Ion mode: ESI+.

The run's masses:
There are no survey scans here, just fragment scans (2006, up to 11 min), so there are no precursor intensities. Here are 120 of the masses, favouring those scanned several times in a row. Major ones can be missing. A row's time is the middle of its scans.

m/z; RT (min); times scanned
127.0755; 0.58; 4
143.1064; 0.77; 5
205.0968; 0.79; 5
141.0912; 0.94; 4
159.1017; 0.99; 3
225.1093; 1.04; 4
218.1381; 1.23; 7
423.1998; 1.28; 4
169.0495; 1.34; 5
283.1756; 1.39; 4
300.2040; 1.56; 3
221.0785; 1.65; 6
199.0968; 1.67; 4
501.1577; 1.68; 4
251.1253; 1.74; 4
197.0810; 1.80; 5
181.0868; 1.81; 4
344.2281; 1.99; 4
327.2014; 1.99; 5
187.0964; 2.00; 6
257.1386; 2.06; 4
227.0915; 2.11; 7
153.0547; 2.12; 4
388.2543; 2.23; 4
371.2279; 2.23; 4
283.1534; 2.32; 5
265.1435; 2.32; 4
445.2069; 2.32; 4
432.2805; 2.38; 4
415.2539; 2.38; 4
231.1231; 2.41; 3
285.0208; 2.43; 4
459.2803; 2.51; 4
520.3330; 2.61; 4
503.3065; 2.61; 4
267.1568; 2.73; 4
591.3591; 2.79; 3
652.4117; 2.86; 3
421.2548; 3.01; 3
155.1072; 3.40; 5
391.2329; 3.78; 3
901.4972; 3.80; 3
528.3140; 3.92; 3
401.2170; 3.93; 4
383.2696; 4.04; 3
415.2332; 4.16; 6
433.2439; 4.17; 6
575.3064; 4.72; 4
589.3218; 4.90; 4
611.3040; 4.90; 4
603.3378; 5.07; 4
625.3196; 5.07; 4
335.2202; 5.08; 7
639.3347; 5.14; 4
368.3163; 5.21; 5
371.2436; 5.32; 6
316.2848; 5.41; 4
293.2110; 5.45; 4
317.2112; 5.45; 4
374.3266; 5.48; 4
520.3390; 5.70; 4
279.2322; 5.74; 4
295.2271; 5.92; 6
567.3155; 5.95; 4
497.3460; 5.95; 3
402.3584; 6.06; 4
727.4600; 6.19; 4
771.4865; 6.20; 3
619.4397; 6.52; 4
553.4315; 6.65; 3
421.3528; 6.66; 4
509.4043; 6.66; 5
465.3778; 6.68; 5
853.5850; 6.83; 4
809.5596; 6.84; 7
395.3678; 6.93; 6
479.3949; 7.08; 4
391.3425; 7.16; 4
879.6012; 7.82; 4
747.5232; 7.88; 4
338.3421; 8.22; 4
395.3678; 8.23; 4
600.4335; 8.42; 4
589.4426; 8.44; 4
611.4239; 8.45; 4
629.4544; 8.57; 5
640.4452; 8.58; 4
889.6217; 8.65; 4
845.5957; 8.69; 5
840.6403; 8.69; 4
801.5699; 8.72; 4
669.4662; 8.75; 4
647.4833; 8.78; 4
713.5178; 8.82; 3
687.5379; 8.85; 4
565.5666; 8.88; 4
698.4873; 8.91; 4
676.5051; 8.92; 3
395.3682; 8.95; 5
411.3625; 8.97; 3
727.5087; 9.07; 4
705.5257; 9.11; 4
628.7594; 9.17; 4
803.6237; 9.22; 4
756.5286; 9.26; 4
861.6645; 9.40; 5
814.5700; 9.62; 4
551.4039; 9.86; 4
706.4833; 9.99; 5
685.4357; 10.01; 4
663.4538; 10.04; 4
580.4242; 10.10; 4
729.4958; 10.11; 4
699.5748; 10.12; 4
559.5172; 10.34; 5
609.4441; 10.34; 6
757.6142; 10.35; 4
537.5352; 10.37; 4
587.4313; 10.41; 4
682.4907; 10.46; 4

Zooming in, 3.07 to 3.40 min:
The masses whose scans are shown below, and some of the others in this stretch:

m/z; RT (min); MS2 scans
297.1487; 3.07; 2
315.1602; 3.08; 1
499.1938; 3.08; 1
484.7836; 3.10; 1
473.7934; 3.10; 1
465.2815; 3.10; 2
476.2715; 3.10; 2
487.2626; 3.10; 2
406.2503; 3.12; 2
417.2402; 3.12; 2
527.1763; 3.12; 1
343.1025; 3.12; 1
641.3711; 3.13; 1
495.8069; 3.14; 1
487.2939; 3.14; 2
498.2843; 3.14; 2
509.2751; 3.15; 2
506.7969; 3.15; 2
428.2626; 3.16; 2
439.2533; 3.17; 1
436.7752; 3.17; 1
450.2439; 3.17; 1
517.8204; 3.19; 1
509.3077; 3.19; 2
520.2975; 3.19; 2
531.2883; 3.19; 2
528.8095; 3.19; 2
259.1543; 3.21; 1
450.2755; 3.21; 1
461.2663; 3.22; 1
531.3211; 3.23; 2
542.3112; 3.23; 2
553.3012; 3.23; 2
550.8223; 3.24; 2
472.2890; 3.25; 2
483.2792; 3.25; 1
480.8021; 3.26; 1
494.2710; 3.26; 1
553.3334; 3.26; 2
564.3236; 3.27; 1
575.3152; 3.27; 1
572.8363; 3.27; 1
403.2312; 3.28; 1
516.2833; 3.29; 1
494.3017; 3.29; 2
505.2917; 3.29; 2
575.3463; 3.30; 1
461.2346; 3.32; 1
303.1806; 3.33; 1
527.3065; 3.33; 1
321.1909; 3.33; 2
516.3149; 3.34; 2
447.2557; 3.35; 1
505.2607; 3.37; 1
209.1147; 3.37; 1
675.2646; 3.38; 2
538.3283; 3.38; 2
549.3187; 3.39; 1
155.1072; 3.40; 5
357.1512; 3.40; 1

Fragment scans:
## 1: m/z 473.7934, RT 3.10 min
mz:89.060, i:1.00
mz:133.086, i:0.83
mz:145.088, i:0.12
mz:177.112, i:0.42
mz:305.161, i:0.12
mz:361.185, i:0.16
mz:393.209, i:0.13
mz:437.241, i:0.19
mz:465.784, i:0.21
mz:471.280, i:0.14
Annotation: By mass alone: 133.086 C6H13O3+, 89.060 C4H9O2+. Often a marker: 133.086 (polyethylene glycol unit), 89.060 (polyethylene glycol unit); isomers are possible. Formula: undetermined. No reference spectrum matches.

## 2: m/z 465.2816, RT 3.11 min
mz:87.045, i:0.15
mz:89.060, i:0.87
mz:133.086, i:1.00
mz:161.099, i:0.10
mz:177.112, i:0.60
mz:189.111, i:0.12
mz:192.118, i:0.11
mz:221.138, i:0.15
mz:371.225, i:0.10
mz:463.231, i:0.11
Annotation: By mass alone: 133.086 C6H13O3+, 89.060 C4H9O2+. Often a marker: 133.086 (polyethylene glycol unit), 89.060 (polyethylene glycol unit); isomers are possible. Formula: undetermined. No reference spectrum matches.

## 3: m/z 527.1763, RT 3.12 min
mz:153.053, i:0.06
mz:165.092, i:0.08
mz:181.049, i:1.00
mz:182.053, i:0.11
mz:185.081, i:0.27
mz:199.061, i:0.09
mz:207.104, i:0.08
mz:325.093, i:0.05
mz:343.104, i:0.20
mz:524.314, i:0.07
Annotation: [M+H]+ of C24H30O13; a weak lead is COc1cc(C(=O)OCC2OC(Oc3cc(OC)c(OC)c(OC)c3)C(O)C(O)C2O)cc(OC)c1O or something close to it.
Ranked candidates for C24H30O13 [M+H]+:
- COc1cc(C(=O)OCC2OC(Oc3cc(OC)c(OC)c(OC)c3)C(O)C(O)C2O)cc(OC)c1O (12%)
- COc1cc(OC)c(OC2OC(COC(=O)c3cc(OC)c(O)c(OC)c3)C(O)C(O)C2O)c(OC)c1 (in silico) (4%)
- other (84%)
Annotated peaks:
- 343.104 = C15H19O9+
- 325.093 = C15H17O8+
- 185.081 = C9H13O4+
- 181.049 = C9H9O4+
- 165.092 = C10H13O2+

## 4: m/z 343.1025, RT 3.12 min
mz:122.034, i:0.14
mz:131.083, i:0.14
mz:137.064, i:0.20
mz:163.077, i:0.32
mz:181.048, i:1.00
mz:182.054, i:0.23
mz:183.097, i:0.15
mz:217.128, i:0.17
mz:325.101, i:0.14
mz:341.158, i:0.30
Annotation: Composition C15H19O9+; not identified further. This scan alone may not settle the call. Some main peaks are unassigned, so the spectrum may be mixed.

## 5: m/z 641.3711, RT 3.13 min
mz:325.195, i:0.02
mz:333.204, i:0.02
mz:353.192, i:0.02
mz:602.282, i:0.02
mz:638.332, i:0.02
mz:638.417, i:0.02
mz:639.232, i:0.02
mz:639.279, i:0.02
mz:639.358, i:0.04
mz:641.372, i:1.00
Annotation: Best ion formula, uncertain: C28H58NaO14+. Another ion of the same compound would help confirm this.

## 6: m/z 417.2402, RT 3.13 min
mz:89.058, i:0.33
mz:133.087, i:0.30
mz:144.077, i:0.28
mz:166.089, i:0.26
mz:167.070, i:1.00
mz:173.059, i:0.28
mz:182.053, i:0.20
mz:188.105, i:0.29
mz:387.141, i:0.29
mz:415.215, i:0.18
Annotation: By mass alone: 144.077 C5H10N3O2+, 133.087 C6H13O3+. Often a marker: 133.087 (polyethylene glycol unit); isomers are possible. Formula: undetermined. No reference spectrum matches.

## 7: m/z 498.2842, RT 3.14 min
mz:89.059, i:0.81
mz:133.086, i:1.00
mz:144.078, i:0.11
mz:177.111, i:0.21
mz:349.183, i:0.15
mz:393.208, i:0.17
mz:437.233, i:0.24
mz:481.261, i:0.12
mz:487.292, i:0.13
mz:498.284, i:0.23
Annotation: Best ion formula, uncertain: C29H40NO6+. This scan alone may not settle the call.
Annotated peaks:
- 498.284 = precursor
- 437.233 = C27H33O5+
- 393.208 = C28H27NO+•
- 349.183 = C26H23N+•

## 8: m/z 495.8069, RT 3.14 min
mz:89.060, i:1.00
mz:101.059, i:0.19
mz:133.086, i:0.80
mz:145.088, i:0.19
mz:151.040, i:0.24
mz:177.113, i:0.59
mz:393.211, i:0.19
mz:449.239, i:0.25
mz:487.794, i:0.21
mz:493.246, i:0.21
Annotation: By mass alone: 133.086 C6H13O3+, 101.059 C5H9O2+, 89.060 C4H9O2+. Often a marker: 133.086 (polyethylene glycol unit), 89.060 (polyethylene glycol unit); isomers are possible. Formula: undetermined. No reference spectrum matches.

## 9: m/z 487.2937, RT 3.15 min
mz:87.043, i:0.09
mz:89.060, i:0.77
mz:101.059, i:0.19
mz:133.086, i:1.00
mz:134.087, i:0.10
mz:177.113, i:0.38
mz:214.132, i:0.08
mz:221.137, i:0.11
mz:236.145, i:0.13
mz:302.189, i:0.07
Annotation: By mass alone: 133.086 C6H13O3+. Often a marker: 133.086 (polyethylene glycol unit); isomers are possible. Formula: undetermined. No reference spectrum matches.

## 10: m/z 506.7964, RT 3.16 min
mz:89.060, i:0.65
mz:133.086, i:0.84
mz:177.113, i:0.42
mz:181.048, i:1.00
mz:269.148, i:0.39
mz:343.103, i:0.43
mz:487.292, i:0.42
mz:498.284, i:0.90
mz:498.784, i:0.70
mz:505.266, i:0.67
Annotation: By mass alone: 133.086 C6H13O3+, 89.060 C4H9O2+. Often a marker: 133.086 (polyethylene glycol unit), 89.060 (polyethylene glycol unit); isomers are possible. Formula: undetermined. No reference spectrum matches.

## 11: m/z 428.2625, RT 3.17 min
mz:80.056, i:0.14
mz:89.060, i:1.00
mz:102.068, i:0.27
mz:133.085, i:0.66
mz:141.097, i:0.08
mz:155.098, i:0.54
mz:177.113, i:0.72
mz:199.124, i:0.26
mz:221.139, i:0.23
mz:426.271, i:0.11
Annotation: By mass alone: 89.060 C4H9O2+. Often a marker: 89.060 (polyethylene glycol unit); isomers are possible. Formula: undetermined. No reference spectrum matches.

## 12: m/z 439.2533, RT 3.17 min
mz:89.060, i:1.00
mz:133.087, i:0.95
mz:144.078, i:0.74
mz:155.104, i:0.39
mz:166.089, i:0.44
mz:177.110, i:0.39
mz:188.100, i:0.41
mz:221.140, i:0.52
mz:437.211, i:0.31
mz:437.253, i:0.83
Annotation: By mass alone: 89.060 C4H9O2+. Often a marker: 89.060 (polyethylene glycol unit); isomers are possible. Formula: undetermined. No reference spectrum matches.

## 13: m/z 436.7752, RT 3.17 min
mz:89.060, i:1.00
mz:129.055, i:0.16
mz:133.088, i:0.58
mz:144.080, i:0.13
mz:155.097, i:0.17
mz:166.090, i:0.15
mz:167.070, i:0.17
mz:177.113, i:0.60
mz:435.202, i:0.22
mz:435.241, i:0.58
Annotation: By mass alone: 129.055 C6H9O3+, 89.060 C4H9O2+. Often a marker: 89.060 (polyethylene glycol unit); isomers are possible. Formula: undetermined. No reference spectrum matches.

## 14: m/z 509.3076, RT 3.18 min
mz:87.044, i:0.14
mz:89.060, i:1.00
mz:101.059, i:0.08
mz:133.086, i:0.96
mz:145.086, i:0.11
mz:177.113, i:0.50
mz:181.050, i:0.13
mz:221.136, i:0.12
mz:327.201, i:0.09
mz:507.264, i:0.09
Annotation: By mass alone: 145.086 C7H13O3+, 133.086 C6H13O3+, 89.060 C4H9O2+. Often a marker: 133.086 (polyethylene glycol unit), 89.060 (polyethylene glycol unit); isomers are possible. Formula: undetermined. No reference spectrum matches.

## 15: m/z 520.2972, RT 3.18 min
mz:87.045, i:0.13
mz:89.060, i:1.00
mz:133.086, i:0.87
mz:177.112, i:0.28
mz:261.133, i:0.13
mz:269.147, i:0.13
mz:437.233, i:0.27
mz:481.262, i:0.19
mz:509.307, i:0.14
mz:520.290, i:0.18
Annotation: Best ion formula, uncertain: C21H46NO13+. This spectrum alone may not be enough to confirm it.
Annotated peaks:
- 261.133 = C12H21O6+
- 177.112 = C8H17O4+
- 133.086 = C6H13O3+
- 89.060 = C4H9O2+
- 87.045 = C4H7O2+

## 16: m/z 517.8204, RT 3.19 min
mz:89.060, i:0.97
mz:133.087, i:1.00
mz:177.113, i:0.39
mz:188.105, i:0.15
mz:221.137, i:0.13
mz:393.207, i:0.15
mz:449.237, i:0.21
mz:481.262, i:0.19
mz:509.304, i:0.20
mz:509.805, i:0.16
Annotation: By mass alone: 89.060 C4H9O2+. Often a marker: 89.060 (polyethylene glycol unit); isomers are possible. Formula: undetermined. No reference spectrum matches.

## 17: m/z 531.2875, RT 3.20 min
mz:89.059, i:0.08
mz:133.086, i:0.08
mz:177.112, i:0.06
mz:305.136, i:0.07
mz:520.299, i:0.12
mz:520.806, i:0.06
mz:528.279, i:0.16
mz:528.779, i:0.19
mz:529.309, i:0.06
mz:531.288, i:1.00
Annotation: By mass alone: 133.086 C6H13O3+. Often a marker: 133.086 (polyethylene glycol unit); isomers are possible. Formula: undetermined. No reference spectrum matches.

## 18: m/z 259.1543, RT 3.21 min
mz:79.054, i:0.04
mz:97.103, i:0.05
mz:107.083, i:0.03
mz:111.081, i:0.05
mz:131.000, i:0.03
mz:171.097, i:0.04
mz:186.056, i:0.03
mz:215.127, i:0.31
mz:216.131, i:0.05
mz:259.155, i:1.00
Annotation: Best ion formula, uncertain: C13H23O5+. This scan alone may not settle the call.

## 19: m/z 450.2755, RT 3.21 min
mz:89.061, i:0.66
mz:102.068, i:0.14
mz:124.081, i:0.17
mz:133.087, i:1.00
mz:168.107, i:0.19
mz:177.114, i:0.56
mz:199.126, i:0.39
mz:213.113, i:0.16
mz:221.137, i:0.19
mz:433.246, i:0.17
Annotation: Best ion formula, uncertain: C27H36N3O3+.

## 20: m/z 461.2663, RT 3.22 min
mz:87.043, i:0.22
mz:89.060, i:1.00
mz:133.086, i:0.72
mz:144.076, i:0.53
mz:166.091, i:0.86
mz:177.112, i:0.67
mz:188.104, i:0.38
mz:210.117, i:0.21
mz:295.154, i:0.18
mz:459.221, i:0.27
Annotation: By mass alone: 144.076 C5H10N3O2+, 133.086 C6H13O3+, 89.060 C4H9O2+. Often a marker: 133.086 (polyethylene glycol unit), 89.060 (polyethylene glycol unit); isomers are possible. Formula: undetermined. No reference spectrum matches.

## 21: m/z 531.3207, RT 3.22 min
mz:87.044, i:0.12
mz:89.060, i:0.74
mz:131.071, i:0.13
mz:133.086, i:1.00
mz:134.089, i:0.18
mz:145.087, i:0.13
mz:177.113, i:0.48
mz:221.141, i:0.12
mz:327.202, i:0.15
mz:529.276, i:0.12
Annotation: By mass alone: 145.087 C7H13O3+, 133.086 C6H13O3+, 89.060 C4H9O2+, 87.044 C4H7O2+. Often a marker: 133.086 (polyethylene glycol unit), 89.060 (polyethylene glycol unit); isomers are possible. Formula: undetermined. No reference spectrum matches.

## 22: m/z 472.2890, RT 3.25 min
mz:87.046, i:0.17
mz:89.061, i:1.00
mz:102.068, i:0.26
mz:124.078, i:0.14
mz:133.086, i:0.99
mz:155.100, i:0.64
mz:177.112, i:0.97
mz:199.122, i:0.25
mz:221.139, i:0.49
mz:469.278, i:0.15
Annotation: Best ion formula, uncertain: C24H42NO8+. This scan alone may not settle the call.
Annotated peaks:
- 221.139 = C10H21O5+
- 177.112 = C8H17O4+
- 133.086 = C6H13O3+
- 89.061 = C4H9O2+

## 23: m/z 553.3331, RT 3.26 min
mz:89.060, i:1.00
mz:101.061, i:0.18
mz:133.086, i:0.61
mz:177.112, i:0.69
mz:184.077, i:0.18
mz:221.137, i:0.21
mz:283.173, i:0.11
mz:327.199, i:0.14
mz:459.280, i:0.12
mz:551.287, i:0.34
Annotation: By mass alone: 133.086 C6H13O3+, 89.060 C4H9O2+. Often a marker: 133.086 (polyethylene glycol unit), 89.060 (polyethylene glycol unit); isomers are possible. Formula: undetermined. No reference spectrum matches.

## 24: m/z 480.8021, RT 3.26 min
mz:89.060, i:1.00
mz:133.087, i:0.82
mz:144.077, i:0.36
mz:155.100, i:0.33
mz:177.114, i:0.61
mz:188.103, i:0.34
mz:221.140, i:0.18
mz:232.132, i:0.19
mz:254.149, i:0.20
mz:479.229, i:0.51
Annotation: By mass alone: 144.077 C5H10N3O2+, 89.060 C4H9O2+. Often a marker: 89.060 (polyethylene glycol unit); isomers are possible. Formula: undetermined. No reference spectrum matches.

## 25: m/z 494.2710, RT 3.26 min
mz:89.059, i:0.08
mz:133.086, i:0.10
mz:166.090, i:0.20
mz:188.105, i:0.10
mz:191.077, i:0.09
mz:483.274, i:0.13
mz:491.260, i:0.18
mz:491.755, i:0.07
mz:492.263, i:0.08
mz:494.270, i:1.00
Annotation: Best ion formula, uncertain: C24H41NNaO8+. Another ion of the same compound would help confirm this.

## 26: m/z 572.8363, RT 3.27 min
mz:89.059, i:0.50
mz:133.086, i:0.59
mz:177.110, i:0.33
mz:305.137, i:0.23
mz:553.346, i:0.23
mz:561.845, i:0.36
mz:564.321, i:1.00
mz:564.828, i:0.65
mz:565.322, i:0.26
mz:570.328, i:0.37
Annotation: By mass alone: 133.086 C6H13O3+, 89.059 C4H9O2+. Often a marker: 133.086 (polyethylene glycol unit), 89.059 (polyethylene glycol unit); isomers are possible. Formula: undetermined. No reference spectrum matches.

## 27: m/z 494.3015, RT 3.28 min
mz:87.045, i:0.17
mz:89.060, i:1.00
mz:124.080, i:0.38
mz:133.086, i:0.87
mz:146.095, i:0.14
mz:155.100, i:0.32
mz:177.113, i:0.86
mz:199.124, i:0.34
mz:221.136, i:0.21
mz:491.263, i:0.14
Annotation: By mass alone: 133.086 C6H13O3+, 89.060 C4H9O2+. Often a marker: 133.086 (polyethylene glycol unit), 89.060 (polyethylene glycol unit); isomers are possible. Formula: undetermined. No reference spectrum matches.

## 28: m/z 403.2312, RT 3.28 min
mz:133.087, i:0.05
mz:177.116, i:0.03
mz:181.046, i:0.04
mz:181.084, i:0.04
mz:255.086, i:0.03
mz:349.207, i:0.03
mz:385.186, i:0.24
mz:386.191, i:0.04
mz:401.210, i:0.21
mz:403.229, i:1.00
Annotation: Best ion formula, uncertain: C24H35O3S+. This scan alone may not settle the call.

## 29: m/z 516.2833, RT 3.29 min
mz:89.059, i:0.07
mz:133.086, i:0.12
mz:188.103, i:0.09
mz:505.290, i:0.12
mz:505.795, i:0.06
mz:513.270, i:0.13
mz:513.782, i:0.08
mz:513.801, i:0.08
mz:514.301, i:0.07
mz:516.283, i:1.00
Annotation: Best ion formula, uncertain: C22H46NO10S+. This scan alone may not settle the call.

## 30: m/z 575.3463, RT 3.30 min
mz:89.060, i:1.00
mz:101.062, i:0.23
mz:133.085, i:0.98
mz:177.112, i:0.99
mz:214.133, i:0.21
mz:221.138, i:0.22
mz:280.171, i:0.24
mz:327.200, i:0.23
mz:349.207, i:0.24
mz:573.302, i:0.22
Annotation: Likely CCCCCCCCCCCCOCCOCCOCCOCCOCCOCCOCCOS(=O)(=O)O or a close isomer (C26H54O11S, [M+H]+).
Annotated peaks:
- 221.138 = C10H21O5+
- 177.112 = C8H17O4+
- 133.085 = C6H13O3+
- 89.060 = C4H9O2+

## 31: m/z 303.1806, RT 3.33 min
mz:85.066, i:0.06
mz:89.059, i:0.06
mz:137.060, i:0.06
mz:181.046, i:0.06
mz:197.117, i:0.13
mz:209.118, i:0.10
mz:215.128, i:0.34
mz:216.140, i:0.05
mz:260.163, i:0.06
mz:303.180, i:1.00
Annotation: [M+H]+ of C15H26O6; best candidate, uncertain: Tributyrin (C4:0), CCCC(=O)OCC(COC(=O)CCC)OC(=O)CCC.
Ranked candidates for C15H26O6 [M+H]+:
- Tributyrin (C4:0), CCCC(=O)OCC(COC(=O)CCC)OC(=O)CCC (58%)
- 2,3-bis(2-methylpropanoyloxy)propyl 2-methylpropanoate, CC(C)C(=O)OCC(COC(=O)C(C)C)OC(=O)C(C)C (10%)
- [2-(acetyloxymethyl)-2-(propanoyloxymethyl)butyl] butanoate, CCCC(=O)OCC(CC)(COC(C)=O)COC(=O)CC (4%)
- other (28%)
Annotated peaks:
- 303.180 = precursor
- 215.128 = C11H19O4+
- 209.118 = C12H17O3+
- 197.117 = C11H17O3+
- 137.060 = C8H9O2+
- 89.059 = C4H9O2+

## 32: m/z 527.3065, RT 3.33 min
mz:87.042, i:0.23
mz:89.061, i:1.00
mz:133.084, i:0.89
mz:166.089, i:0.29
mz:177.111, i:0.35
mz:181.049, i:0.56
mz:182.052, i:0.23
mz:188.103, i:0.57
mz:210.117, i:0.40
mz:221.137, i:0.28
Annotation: Best ion formula, uncertain: C24H47O12+. This scan alone may not settle the call. Some main peaks are unassigned, so the spectrum may be mixed.

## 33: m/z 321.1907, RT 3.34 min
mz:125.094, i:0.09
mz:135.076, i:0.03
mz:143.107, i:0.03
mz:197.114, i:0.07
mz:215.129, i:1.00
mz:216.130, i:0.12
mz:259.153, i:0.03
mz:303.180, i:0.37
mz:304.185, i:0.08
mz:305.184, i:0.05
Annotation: Best ion formula, uncertain: C15H29O7+. Another ion of the same compound would help confirm this.
Annotated peaks:
- 303.180 = C15H27O6+
- 215.129 = C11H19O4+

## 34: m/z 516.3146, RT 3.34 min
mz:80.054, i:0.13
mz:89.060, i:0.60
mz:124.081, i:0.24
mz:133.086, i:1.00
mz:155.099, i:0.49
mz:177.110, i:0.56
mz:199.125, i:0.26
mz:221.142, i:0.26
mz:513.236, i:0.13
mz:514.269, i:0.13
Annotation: By mass alone: 133.086 C6H13O3+, 89.060 C4H9O2+. Often a marker: 133.086 (polyethylene glycol unit), 89.060 (polyethylene glycol unit); isomers are possible. Formula: undetermined. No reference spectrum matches.

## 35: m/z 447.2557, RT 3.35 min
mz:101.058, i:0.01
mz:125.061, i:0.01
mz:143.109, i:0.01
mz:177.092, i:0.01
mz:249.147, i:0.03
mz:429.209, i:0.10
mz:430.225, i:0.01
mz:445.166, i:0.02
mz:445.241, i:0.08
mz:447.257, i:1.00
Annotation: Formula: undetermined. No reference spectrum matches.

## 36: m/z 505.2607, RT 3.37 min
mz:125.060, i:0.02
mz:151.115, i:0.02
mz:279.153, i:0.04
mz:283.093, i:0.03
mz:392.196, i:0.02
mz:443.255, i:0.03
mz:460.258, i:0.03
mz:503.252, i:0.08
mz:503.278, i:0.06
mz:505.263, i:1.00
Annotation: By mass alone: 125.060 C7H9O2+. Formula: undetermined. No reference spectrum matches.

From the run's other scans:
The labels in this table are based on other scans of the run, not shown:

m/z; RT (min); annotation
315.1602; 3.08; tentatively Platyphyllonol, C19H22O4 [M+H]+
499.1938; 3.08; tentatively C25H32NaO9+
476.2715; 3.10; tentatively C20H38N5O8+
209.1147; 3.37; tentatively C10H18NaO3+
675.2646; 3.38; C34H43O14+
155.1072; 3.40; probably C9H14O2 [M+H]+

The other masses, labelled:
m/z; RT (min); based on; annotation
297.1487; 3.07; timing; probably [M+H-H2O]+ of the molecule that gives 315.1602 (tentatively Platyphyllonol)
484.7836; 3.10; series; likely a PEG-type polymer or detergent, in a series 44.026 Da apart in neutral mass
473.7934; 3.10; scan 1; unknown
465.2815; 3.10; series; likely a PEG-type polymer or detergent, in a series 44.026 Da apart in neutral mass
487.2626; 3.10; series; likely a PEG-type polymer or detergent, in a series 44.026 Da apart in neutral mass
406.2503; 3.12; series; likely a PEG-type polymer or detergent, in a series 44.026 Da apart in neutral mass
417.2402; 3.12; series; likely a PEG-type polymer or detergent, in a series 44.026 Da apart in neutral mass
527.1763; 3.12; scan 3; tentatively COc1cc(C(=O)OCC2OC(Oc3cc(OC)c(OC)c(OC)c3)C(O)C(O)C2O)cc(OC)c1O or an isomer, C24H30O13 [M+H]+
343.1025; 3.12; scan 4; probably C15H19O9+ (the spectrum may be mixed)
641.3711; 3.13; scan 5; tentatively C28H58NaO14+
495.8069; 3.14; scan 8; unknown
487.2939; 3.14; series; likely a PEG-type polymer or detergent, in a series 44.026 Da apart in neutral mass
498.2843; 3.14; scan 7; tentatively C29H40NO6+, in a PEG-type series, so probably a contaminant
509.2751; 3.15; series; likely a PEG-type polymer or detergent, in a series 44.026 Da apart in neutral mass
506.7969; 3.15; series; likely a PEG-type polymer or detergent, in a series 44.026 Da apart in neutral mass
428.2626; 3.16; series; likely a PEG-type polymer or detergent, in a series 44.026 Da apart in neutral mass
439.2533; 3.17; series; likely a PEG-type polymer or detergent, in a series 44.026 Da apart in neutral mass
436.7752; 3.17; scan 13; unknown
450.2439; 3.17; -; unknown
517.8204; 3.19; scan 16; unknown
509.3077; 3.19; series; likely a PEG-type polymer or detergent, in a series 44.026 Da apart in neutral mass
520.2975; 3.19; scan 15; tentatively C21H46NO13+, in a PEG-type series, so probably a contaminant
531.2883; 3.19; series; likely a PEG-type polymer or detergent, in a series 44.026 Da apart in neutral mass
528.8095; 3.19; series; likely a PEG-type polymer or detergent, in a series 44.026 Da apart in neutral mass
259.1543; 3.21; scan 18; tentatively C13H23O5+
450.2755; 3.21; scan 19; tentatively C27H36N3O3+
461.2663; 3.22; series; likely a PEG-type polymer or detergent, in a series 44.026 Da apart in neutral mass
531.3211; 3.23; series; likely a PEG-type polymer or detergent, in a series 44.026 Da apart in neutral mass
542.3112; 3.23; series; likely a PEG-type polymer or detergent, in a series 44.026 Da apart in neutral mass
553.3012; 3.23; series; likely a PEG-type polymer or detergent, in a series 44.026 Da apart in neutral mass
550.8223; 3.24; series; likely a PEG-type polymer or detergent, in a series 44.026 Da apart in neutral mass
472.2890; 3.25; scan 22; tentatively C24H42NO8+, in a PEG-type series, so probably a contaminant
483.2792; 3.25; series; likely a PEG-type polymer or detergent, in a series 44.026 Da apart in neutral mass
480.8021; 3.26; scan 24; unknown
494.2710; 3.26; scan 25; tentatively C24H41NNaO8+
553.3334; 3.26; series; likely a PEG-type polymer or detergent, in a series 44.026 Da apart in neutral mass
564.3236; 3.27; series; likely a PEG-type polymer or detergent, in a series 44.026 Da apart in neutral mass
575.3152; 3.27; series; likely a PEG-type polymer or detergent, in a series 44.026 Da apart in neutral mass
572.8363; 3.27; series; likely a PEG-type polymer or detergent, in a series 44.026 Da apart in neutral mass
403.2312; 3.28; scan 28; tentatively C24H35O3S+
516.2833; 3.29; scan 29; tentatively C22H46NO10S+
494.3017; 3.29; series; likely a PEG-type polymer or detergent, in a series 44.026 Da apart in neutral mass
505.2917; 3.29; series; likely a PEG-type polymer or detergent, in a series 44.026 Da apart in neutral mass
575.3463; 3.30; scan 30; likely CCCCCCCCCCCCOCCOCCOCCOCCOCCOCCOCCOS(=O)(=O)O or an isomer, C26H54O11S [M+H]+, usually a lab contaminant
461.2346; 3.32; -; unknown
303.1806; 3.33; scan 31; tentatively Tributyrin (C4:0), C15H26O6 [M+H]+
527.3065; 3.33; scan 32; tentatively C24H47O12+ (the spectrum may be mixed), in a PEG-type series, so probably a contaminant
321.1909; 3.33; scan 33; tentatively C15H29O7+, in a PEG-type series, so probably a contaminant
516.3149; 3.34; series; likely a PEG-type polymer or detergent, in a series 44.026 Da apart in neutral mass
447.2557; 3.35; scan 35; unknown
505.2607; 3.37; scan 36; unknown
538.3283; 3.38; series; likely a PEG-type polymer or detergent, in a series 44.026 Da apart in neutral mass
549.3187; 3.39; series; likely a PEG-type polymer or detergent, in a series 44.026 Da apart in neutral mass
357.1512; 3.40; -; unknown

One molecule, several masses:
- At 3.08 min, 2 masses probably come from one molecule, tentatively Platyphyllonol (C19H22O4): 315.1602 [M+H]+ and 297.1487 [M+H-H2O]+.